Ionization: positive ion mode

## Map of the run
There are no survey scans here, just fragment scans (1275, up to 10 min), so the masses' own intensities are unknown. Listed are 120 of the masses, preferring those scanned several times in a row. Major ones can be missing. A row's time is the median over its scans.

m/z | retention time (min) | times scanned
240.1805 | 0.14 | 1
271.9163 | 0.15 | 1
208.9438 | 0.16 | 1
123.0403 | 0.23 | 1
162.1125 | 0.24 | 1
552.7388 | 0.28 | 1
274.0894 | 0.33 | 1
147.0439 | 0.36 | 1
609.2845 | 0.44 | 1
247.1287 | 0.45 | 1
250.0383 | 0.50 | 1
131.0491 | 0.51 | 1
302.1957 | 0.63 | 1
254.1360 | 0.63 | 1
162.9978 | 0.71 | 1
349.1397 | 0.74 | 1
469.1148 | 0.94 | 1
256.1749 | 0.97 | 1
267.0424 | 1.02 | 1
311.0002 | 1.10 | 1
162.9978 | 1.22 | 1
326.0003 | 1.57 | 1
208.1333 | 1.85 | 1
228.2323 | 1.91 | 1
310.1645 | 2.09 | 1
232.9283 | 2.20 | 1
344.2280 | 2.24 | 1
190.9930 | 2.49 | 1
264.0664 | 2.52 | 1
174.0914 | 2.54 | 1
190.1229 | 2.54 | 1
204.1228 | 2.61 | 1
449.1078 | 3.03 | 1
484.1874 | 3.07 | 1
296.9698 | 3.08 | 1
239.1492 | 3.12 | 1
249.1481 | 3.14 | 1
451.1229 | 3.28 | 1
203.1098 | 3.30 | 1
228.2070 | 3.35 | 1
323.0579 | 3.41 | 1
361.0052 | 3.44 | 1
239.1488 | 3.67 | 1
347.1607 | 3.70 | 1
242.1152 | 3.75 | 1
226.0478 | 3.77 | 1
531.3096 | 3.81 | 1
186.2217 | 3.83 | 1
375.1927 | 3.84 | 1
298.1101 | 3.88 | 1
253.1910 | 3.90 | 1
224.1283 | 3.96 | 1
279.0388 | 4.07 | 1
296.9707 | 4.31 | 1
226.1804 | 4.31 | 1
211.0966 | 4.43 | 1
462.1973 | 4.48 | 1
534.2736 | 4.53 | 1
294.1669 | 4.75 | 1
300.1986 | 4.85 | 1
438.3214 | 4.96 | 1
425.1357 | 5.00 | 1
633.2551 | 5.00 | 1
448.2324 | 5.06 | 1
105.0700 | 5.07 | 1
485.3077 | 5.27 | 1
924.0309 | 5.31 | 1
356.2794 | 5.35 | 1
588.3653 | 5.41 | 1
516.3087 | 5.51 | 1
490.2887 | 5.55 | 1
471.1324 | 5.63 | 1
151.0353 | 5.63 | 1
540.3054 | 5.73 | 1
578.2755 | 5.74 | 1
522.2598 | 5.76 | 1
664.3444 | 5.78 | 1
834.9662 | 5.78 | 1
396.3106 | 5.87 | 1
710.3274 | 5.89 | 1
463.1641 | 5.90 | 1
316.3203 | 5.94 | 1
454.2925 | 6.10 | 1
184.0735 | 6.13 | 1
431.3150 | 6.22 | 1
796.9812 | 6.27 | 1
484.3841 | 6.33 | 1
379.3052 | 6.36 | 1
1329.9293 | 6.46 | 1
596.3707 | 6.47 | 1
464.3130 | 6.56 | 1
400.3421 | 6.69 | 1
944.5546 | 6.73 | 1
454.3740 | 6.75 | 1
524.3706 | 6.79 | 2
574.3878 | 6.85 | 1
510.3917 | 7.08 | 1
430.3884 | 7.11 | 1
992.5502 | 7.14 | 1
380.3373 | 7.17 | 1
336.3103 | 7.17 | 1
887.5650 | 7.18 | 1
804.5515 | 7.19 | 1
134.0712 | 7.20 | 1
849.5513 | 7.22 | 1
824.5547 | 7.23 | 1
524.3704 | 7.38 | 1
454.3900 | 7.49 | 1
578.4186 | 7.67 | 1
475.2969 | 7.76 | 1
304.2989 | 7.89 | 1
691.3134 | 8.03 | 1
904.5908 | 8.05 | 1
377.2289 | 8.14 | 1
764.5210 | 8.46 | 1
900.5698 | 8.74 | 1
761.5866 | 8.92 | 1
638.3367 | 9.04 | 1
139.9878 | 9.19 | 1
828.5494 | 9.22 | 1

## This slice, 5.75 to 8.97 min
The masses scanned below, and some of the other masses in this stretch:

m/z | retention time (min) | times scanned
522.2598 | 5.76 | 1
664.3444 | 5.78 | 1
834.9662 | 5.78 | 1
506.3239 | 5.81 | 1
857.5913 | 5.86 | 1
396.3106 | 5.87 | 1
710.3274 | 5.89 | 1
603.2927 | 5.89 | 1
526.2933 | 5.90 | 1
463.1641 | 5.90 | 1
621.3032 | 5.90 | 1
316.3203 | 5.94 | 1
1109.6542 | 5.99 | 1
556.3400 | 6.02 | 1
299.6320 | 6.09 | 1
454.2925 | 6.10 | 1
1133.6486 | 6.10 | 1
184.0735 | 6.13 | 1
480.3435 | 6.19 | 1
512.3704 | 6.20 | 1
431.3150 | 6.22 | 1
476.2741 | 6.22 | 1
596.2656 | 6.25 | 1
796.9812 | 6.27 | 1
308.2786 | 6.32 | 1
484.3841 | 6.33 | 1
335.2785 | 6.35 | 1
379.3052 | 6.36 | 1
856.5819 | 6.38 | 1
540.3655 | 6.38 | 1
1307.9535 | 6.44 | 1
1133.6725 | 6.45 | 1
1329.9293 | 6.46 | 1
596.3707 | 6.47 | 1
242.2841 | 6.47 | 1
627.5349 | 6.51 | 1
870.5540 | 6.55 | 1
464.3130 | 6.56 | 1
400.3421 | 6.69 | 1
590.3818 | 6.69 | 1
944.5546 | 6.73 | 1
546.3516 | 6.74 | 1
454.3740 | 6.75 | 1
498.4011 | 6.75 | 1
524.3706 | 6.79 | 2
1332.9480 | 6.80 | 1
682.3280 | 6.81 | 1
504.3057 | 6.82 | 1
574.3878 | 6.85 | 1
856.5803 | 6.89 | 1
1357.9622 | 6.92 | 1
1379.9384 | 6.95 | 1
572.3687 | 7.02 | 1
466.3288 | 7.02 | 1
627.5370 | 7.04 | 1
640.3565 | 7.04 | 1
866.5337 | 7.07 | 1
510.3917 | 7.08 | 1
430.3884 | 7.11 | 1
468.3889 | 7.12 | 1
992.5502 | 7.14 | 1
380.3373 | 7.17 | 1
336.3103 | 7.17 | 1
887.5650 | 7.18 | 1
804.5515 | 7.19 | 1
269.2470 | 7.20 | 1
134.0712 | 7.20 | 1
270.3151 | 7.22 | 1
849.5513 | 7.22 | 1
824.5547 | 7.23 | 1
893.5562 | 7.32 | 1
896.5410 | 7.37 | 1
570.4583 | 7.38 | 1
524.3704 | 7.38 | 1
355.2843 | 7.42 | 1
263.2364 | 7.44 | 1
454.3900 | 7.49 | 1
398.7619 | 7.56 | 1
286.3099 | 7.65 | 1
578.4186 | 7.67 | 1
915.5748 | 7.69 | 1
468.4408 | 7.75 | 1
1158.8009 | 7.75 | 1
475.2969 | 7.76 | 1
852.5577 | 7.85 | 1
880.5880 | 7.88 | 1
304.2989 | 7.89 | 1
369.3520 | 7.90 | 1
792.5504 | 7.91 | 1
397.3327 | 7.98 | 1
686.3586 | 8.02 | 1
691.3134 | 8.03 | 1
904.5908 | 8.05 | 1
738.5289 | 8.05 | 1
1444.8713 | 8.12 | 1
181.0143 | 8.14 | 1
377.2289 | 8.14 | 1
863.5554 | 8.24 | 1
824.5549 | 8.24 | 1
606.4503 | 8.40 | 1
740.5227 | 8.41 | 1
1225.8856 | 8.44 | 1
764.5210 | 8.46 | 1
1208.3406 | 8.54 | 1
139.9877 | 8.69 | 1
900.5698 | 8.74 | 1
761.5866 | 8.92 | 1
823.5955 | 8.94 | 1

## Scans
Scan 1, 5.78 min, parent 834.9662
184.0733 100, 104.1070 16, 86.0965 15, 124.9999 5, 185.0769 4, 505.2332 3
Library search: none. No confident formula. By mass alone: 104.1070 C5H14NO+, 86.0965 C5H12N+.

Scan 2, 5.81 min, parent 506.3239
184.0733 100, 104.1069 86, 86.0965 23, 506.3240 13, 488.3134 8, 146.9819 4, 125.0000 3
C25H49NO7P+; most likely C25H48NO7P as [M+H]+. No structure assigned. Confidence 0.99. Class: Glycerophospholipids.
Assigned peaks: 506.3240: precursor; 488.3134: C25H47NO6P+ loss of H2O; 184.0733: C5H15NO4P+; 104.1069: C5H14NO+; 86.0965: C5H12N+

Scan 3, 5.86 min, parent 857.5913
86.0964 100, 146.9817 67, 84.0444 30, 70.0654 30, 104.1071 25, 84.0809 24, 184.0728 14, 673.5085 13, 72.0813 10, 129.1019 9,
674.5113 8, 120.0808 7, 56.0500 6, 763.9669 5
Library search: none. No confident formula. By mass alone: 120.0808 C8H10N+, 104.1071 C5H14NO+, 86.0964 C5H12N+, 84.0809 C5H10N+, 84.0444 C4H6NO+, 72.0813 C4H10N+, 70.0654 C4H8N+, 56.0500 C3H6N+.

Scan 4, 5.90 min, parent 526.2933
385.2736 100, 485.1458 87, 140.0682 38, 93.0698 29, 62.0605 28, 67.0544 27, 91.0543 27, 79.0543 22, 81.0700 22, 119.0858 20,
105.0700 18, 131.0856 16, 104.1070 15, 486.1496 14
Ion formula probably C27H45NO7P+. Confidence 0.81. Class: Glycerophospholipids.
Assigned peaks: 385.2736: C25H37O3+ loss of C2H8NO4P; 131.0856: C10H11+; 119.0858: C9H11+; 105.0700: C8H9+; 104.1070: C5H14NO+; 93.0698: C7H9+; 91.0543: C7H7+; 81.0700: C6H9+; 79.0543: C6H7+; 67.0544: C5H7+; 62.0605: C2H8NO+

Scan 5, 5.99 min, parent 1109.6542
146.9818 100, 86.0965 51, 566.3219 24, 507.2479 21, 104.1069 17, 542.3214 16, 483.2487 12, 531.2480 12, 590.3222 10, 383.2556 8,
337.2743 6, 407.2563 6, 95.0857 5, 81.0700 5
Ion formula probably C56H100N2NaO14P2+. Confidence 0.85. Class: Glycerophospholipids.
Assigned peaks: 146.9818: C2H5NaO4P+; 104.1069: C5H14NO+; 95.0857: C7H11+; 86.0965: C5H12N+; 81.0700: C6H9+

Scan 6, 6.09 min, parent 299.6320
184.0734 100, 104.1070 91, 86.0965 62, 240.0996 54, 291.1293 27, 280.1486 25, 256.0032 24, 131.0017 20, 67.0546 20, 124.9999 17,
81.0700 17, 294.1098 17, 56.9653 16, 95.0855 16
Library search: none. No confident formula. By mass alone: 95.0855 C7H11+, 86.0965 C5H12N+, 81.0700 C6H9+, 67.0546 C5H7+.

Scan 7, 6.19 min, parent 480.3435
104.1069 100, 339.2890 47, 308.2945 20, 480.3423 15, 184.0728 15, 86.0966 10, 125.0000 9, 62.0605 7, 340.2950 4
C24H51NO6P+; most likely C24H50NO6P as [M+H]+. No structure assigned. Confidence 0.94. Class: Glycerophospholipids.
Assigned peaks: 480.3423: precursor; 339.2890: C21H39O3+; 308.2945: C20H38NO+; 184.0728: C5H15NO4P+; 125.0000: C2H6O4P+; 104.1069: C5H14NO+; 86.0966: C5H12N+; 62.0605: C2H8NO+

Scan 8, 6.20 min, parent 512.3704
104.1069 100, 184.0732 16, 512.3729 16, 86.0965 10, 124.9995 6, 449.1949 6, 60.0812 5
C25H55NO7P+; most likely C25H54NO7P as [M+H]+. No structure assigned. Confidence 0.94. Class: Glycerophospholipids.
Assigned peaks: 512.3729: precursor; 184.0732: C5H15NO4P+; 124.9995: C2H6O4P+; 104.1069: C5H14NO+; 86.0965: C5H12N+; 60.0812: C3H10N+

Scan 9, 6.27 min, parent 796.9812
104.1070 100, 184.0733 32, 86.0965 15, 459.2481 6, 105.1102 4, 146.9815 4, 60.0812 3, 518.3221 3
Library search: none. No confident formula. By mass alone: 104.1070 C5H14NO+, 86.0965 C5H12N+.

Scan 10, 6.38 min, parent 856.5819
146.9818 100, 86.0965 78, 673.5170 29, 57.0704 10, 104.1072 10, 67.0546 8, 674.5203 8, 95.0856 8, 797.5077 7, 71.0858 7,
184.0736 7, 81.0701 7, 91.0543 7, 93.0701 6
Likely the lipid PC 40:6 (C48H84NO8P, [M+Na]+). Confidence 0.82.
Assigned peaks: 797.5077: C45H75NaO8P+ loss of C3H9N; 146.9818: C2H5NaO4P+; 104.1072: C5H14NO+; 95.0856: C7H11+; 93.0701: C7H9+; 91.0543: C7H7+; 86.0965: C5H12N+; 81.0701: C6H9+; 71.0858: C5H11+; 67.0546: C5H7+; 57.0704: C4H9+

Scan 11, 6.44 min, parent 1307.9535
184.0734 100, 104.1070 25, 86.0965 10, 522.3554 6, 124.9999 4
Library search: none. No confident formula. By mass alone: 104.1070 C5H14NO+, 86.0965 C5H12N+.

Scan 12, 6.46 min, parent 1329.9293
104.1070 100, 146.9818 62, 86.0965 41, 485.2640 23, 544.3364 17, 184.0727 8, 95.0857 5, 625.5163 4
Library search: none. No confident formula. By mass alone: 104.1070 C5H14NO+, 86.0965 C5H12N+.

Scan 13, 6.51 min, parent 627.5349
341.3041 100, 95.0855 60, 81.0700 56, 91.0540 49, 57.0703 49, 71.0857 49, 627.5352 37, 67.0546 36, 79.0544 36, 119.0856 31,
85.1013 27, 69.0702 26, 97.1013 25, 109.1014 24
Ion formula probably C41H71O4+. Confidence 0.51.
Assigned peaks: 627.5352: precursor; 341.3041: C21H41O3+; 119.0856: C9H11+; 109.1014: C8H13+; 97.1013: C7H13+; 95.0855: C7H11+; 91.0540: C7H7+; 85.1013: C6H13+; 81.0700: C6H9+; 79.0544: C6H7+; 71.0857: C5H11+; 69.0702: C5H9+; 67.0546: C5H7+; 57.0703: C4H9+

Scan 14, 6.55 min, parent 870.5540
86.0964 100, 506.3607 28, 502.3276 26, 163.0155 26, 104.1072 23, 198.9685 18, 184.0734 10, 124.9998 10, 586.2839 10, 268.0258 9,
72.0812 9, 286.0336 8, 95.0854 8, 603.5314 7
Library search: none. No confident formula. By mass alone: 104.1072 C5H14NO+, 95.0854 C7H11+, 86.0964 C5H12N+, 72.0812 C4H10N+.

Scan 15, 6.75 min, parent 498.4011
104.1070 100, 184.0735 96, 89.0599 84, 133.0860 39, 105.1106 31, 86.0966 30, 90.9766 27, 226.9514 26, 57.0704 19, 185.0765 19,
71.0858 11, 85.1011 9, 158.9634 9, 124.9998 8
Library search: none. No confident formula. By mass alone: 133.0860 C6H13O3+, 104.1070 C5H14NO+, 89.0599 C4H9O2+, 86.0966 C5H12N+, 85.1011 C6H13+, 71.0858 C5H11+, 57.0704 C4H9+.

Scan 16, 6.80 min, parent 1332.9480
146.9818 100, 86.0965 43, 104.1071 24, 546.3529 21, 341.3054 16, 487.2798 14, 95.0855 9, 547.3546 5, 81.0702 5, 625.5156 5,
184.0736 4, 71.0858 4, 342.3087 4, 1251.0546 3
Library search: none. No confident formula. By mass alone: 104.1071 C5H14NO+, 95.0855 C7H11+, 86.0965 C5H12N+, 81.0702 C6H9+.

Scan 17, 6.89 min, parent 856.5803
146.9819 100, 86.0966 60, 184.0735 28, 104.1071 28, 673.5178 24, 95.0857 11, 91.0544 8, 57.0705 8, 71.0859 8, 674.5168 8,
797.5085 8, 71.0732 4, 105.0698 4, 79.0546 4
Likely the lipid PC 40:6 (C48H84NO8P, [M+Na]+). Confidence 0.90.
Assigned peaks: 797.5085: C45H75NaO8P+ loss of C3H9N; 146.9819: C2H5NaO4P+; 104.1071: C5H14NO+; 95.0857: C7H11+; 91.0544: C7H7+; 86.0966: C5H12N+; 71.0859: C5H11+; 57.0705: C4H9+

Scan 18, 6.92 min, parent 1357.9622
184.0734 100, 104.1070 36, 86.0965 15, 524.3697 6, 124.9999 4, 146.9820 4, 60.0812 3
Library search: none. No confident formula. By mass alone: 104.1070 C5H14NO+, 86.0965 C5H12N+.

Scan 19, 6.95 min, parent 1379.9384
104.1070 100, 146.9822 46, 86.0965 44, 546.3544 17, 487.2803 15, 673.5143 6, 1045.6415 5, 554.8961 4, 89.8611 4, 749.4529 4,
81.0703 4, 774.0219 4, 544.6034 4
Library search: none. No confident formula. By mass alone: 104.1070 C5H14NO+, 86.0965 C5H12N+.

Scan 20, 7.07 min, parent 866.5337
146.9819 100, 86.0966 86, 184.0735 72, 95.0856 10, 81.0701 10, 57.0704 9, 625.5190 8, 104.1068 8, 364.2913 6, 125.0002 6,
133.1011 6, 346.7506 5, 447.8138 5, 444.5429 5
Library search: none. No confident formula. By mass alone: 133.1011 C10H13+, 104.1068 C5H14NO+, 95.0856 C7H11+, 86.0966 C5H12N+, 81.0701 C6H9+, 57.0704 C4H9+.

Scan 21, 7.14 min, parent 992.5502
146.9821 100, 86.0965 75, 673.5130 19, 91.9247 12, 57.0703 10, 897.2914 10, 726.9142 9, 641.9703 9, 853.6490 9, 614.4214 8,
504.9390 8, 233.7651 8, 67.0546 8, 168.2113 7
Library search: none. No confident formula. By mass alone: 86.0965 C5H12N+, 67.0546 C5H7+, 57.0703 C4H9+.

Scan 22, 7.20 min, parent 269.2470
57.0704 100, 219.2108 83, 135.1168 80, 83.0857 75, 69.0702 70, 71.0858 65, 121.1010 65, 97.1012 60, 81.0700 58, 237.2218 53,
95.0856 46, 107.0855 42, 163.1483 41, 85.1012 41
Composition C17H33O2+; not identified further. Confidence 1.00. Class: Fatty Acyls.
Assigned peaks: 237.2218: C16H29O+ loss of CH4O; 219.2108: C16H27+; 135.1168: C10H15+; 121.1010: C9H13+; 107.0855: C8H11+; 97.1012: C7H13+ loss of C10H20O2; 95.0856: C7H11+ loss of C10H22O2; 85.1012: C6H13+ loss of C11H20O2; 83.0857: C6H11+ loss of C11H22O2; 81.0700: C6H9+ loss of C11H24O2; 71.0858: C5H11+ loss of C12H22O2; 69.0702: C5H9+; 57.0704: C4H9+

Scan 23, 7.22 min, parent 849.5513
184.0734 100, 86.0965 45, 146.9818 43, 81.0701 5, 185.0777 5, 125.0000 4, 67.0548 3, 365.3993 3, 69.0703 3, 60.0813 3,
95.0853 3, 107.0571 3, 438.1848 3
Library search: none. No confident formula. By mass alone: 86.0965 C5H12N+, 81.0701 C6H9+.

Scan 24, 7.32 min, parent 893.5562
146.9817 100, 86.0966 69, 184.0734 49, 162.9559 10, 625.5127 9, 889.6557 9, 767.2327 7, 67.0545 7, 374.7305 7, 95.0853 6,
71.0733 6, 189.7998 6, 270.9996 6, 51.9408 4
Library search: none. No confident formula. By mass alone: 95.0853 C7H11+, 86.0966 C5H12N+, 67.0545 C5H7+.

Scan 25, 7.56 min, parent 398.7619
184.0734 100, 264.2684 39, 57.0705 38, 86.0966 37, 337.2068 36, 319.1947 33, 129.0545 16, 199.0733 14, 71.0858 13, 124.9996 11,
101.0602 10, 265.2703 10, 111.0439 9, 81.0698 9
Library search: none. No confident formula. By mass alone: 101.0602 C5H9O2+, 86.0966 C5H12N+, 81.0698 C6H9+, 71.0858 C5H11+, 57.0705 C4H9+.

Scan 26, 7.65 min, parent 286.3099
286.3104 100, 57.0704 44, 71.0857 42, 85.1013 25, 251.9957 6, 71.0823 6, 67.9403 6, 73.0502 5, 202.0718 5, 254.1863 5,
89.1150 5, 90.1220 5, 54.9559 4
Composition C18H40NO+; not identified further. This scan alone may not settle the call. Confidence 0.98.
Assigned peaks: 286.3104: precursor; 85.1013: C6H13+; 71.0857: C5H11+; 57.0704: C4H9+

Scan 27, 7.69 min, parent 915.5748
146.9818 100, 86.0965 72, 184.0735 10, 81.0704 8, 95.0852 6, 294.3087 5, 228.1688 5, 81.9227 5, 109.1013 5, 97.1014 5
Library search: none. No confident formula. By mass alone: 95.0852 C7H11+, 86.0965 C5H12N+, 81.0704 C6H9+.

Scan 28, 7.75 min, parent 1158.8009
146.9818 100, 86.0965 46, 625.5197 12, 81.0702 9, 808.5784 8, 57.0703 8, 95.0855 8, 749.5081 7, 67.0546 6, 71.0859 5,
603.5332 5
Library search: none. No confident formula. By mass alone: 95.0855 C7H11+, 86.0965 C5H12N+, 81.0702 C6H9+, 67.0546 C5H7+, 57.0703 C4H9+.

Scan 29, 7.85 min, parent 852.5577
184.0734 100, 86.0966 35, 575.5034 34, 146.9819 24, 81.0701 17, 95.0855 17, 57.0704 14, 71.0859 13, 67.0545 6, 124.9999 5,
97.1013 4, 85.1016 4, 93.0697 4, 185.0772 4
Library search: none. No confident formula. By mass alone: 95.0855 C7H11+, 86.0966 C5H12N+, 81.0701 C6H9+, 71.0859 C5H11+, 67.0545 C5H7+, 57.0704 C4H9+.

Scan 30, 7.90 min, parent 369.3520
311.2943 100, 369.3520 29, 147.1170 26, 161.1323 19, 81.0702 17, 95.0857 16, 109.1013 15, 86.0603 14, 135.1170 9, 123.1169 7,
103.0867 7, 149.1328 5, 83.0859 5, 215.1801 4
Composition C27H45+; not identified further. This scan alone may not settle the call.

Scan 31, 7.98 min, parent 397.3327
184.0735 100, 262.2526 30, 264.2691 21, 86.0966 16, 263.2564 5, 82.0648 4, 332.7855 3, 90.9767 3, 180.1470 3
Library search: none. Tentative formulas, best first: C25H41N4+ 0.37. By mass alone: 86.0966 C5H12N+.

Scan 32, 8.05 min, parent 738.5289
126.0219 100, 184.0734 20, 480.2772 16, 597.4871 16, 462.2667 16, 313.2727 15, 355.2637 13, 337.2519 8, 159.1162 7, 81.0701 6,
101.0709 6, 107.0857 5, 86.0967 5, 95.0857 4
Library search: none. No confident formula. By mass alone: 159.1162 C12H15+, 101.0709 C4H9N2O+, 81.0701 C6H9+.

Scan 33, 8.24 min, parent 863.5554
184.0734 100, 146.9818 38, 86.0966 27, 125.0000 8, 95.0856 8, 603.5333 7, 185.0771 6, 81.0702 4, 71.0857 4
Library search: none. No confident formula. By mass alone: 95.0856 C7H11+, 86.0966 C5H12N+.

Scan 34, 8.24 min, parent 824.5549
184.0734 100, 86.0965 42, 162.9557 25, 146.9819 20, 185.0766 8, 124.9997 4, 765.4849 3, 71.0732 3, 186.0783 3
Ion formula probably C47H80NNaO7P+. Another ion of the same compound would help confirm this. Confidence 0.66.
Assigned peaks: 146.9819: C2H5NaO4P+; 86.0965: C5H12N+

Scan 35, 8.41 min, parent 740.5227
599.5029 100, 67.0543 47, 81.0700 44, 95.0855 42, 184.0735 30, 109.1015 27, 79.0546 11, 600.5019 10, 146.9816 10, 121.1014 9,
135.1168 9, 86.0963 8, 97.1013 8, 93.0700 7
Ion formula probably C41H75NO8P+. Confidence 0.89. Class: Glycerophospholipids.
Assigned peaks: 599.5029: C39H67O4+ loss of C2H8NO4P; 184.0735: C5H15NO4P+; 135.1168: C10H15+; 121.1014: C9H13+; 109.1015: C8H13+; 97.1013: C7H13+; 95.0855: C7H11+; 93.0700: C7H9+; 86.0963: C5H12N+; 81.0700: C6H9+; 79.0546: C6H7+; 67.0543: C5H7+

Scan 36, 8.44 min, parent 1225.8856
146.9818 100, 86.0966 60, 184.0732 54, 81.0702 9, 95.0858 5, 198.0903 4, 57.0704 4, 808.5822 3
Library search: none. No confident formula. By mass alone: 86.0966 C5H12N+, 81.0702 C6H9+.

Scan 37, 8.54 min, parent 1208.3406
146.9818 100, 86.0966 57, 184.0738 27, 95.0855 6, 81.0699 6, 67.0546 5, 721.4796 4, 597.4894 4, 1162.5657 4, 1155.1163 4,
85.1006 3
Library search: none. No confident formula. By mass alone: 95.0855 C7H11+, 86.0966 C5H12N+, 81.0699 C6H9+.

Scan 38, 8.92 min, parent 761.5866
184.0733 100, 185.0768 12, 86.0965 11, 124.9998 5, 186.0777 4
Likely the lipid PC 34:1 (C42H82NO8P, [M+H]+). The selected precursor is its M+1 isotope peak. Confidence 0.87.

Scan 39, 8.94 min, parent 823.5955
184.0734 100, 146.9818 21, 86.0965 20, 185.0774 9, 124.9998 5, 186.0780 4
Likely the lipid PC 38:6 (C46H80NO8P, [M+NH4]+). Confidence 0.82.
Assigned peaks: 184.0734: C5H15NO4P+; 124.9998: C2H6O4P+; 86.0965: C5H12N+

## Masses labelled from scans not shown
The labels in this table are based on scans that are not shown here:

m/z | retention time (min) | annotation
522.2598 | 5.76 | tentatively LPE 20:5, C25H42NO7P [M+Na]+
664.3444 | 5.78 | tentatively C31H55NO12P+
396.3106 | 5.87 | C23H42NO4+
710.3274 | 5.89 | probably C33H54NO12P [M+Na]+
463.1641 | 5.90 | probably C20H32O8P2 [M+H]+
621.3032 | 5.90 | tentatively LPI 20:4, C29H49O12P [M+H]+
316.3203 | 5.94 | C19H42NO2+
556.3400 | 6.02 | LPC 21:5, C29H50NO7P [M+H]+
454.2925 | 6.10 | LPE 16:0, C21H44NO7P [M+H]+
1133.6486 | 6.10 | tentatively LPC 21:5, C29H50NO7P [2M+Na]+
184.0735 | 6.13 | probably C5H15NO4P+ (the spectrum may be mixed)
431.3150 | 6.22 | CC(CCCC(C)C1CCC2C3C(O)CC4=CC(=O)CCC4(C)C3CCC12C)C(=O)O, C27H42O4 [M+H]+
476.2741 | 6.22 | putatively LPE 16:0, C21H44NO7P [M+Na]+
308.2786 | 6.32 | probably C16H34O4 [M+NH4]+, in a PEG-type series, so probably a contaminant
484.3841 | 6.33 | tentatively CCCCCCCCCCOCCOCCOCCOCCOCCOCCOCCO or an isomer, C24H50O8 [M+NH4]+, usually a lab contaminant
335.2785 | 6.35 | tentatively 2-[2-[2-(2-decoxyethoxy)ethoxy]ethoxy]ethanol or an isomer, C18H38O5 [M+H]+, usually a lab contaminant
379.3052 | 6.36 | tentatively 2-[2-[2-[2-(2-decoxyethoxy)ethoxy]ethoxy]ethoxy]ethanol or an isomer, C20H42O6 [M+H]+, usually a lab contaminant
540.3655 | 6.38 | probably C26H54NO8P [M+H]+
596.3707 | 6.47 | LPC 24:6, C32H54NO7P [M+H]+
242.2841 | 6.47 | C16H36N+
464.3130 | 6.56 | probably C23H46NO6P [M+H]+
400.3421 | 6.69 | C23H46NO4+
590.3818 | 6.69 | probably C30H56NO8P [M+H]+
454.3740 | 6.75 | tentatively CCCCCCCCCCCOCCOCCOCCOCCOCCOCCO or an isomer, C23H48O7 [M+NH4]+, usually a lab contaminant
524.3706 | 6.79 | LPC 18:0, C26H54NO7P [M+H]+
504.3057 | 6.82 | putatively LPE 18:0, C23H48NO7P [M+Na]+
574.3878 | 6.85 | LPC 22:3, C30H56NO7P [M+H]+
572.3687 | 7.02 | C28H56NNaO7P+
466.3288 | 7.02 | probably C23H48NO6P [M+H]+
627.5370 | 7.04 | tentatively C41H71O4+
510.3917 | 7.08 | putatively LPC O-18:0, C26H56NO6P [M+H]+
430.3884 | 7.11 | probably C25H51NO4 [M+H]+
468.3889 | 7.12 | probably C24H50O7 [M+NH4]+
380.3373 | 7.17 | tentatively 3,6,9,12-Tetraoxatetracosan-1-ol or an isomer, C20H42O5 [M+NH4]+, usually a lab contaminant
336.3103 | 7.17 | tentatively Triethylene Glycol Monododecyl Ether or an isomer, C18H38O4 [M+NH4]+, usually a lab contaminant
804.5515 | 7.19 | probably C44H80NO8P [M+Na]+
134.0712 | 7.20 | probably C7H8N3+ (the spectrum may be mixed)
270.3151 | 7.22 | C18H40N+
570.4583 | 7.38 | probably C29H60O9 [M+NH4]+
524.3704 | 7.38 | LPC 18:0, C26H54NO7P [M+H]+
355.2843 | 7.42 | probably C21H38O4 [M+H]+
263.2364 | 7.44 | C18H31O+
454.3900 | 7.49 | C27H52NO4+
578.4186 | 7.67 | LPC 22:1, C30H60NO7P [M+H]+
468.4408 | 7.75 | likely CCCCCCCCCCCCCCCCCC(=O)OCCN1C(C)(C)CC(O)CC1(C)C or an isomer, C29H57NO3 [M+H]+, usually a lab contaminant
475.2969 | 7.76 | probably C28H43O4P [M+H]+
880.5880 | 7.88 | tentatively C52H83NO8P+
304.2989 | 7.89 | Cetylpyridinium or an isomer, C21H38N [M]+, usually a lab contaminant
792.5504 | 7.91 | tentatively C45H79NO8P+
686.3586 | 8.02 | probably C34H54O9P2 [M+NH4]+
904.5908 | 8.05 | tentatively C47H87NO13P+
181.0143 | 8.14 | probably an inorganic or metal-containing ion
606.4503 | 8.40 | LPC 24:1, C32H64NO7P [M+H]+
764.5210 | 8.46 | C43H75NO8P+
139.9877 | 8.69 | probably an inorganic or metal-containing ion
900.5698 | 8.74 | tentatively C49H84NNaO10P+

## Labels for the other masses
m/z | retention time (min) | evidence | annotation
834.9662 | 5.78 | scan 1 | no label
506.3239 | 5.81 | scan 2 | probably C25H48NO7P [M+H]+
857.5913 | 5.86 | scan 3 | no label
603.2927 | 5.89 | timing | probably [M+H-H2O]+ of the molecule that gives 621.3032 (tentatively LPI 20:4)
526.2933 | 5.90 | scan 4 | tentatively C27H45NO7P+
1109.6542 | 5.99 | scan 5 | tentatively C56H100N2NaO14P2+
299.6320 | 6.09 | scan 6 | no label
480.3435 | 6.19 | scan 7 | probably C24H50NO6P [M+H]+
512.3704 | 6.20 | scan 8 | probably C25H54NO7P [M+H]+
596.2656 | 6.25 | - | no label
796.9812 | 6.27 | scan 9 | no label
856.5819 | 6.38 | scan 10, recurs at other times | likely PC 40:6, C48H84NO8P [M+Na]+ (perhaps background, or a peak's tail)
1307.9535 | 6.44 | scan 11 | no label
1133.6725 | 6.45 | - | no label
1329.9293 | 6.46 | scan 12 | no label
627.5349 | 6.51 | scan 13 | tentatively C41H71O4+
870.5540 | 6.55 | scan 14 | no label
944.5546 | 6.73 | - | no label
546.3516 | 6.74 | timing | probably [M+Na]+ of the molecule that gives 524.3706 (LPC 18:0)
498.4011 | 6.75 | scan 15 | no label
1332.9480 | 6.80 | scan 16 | no label
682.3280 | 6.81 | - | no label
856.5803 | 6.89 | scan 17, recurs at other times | likely PC 40:6, C48H84NO8P [M+Na]+ (perhaps background, or a peak's tail)
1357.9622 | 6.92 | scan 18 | no label
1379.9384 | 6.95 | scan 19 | no label
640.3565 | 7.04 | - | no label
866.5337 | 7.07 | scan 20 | no label
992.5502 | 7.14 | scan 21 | no label
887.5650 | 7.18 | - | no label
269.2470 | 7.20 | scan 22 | C17H33O2+
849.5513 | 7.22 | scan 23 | no label
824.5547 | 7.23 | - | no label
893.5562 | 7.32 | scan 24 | no label
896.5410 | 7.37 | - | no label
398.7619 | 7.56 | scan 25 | no label
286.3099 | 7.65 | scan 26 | probably C18H40NO+
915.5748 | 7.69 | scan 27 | no label
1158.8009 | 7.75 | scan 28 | no label
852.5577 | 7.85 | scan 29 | no label
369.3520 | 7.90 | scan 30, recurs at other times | probably C27H45+ (perhaps background, or a peak's tail)
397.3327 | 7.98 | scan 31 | no label
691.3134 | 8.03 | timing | probably [M+Na]+ of the molecule that gives 686.3586 (C34H54O9P2)
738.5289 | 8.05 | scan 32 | no label
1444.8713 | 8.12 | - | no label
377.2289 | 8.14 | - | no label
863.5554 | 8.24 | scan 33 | no label
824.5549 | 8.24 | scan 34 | tentatively C47H80NNaO7P+
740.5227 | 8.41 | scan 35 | tentatively C41H75NO8P+
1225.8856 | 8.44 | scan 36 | no label
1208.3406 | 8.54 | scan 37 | no label
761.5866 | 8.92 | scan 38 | perhaps an isotope peak of C42H83NO8P+
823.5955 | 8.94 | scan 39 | likely PC 38:6, C46H80NO8P [M+NH4]+

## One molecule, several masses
- At 5.90 min, 2 masses probably come from one molecule, tentatively LPI 20:4 (C29H49O12P): 621.3032 [M+H]+ and 603.2927 [M+H-H2O]+.
- At 6.79 min, 2 masses probably come from one molecule, LPC 18:0 (C26H54NO7P): 524.3706 [M+H]+ and 546.3516 [M+Na]+.
- At 8.02 min, 2 masses probably come from one molecule, C34H54O9P2: 686.3586 [M+NH4]+ and 691.3134 [M+Na]+.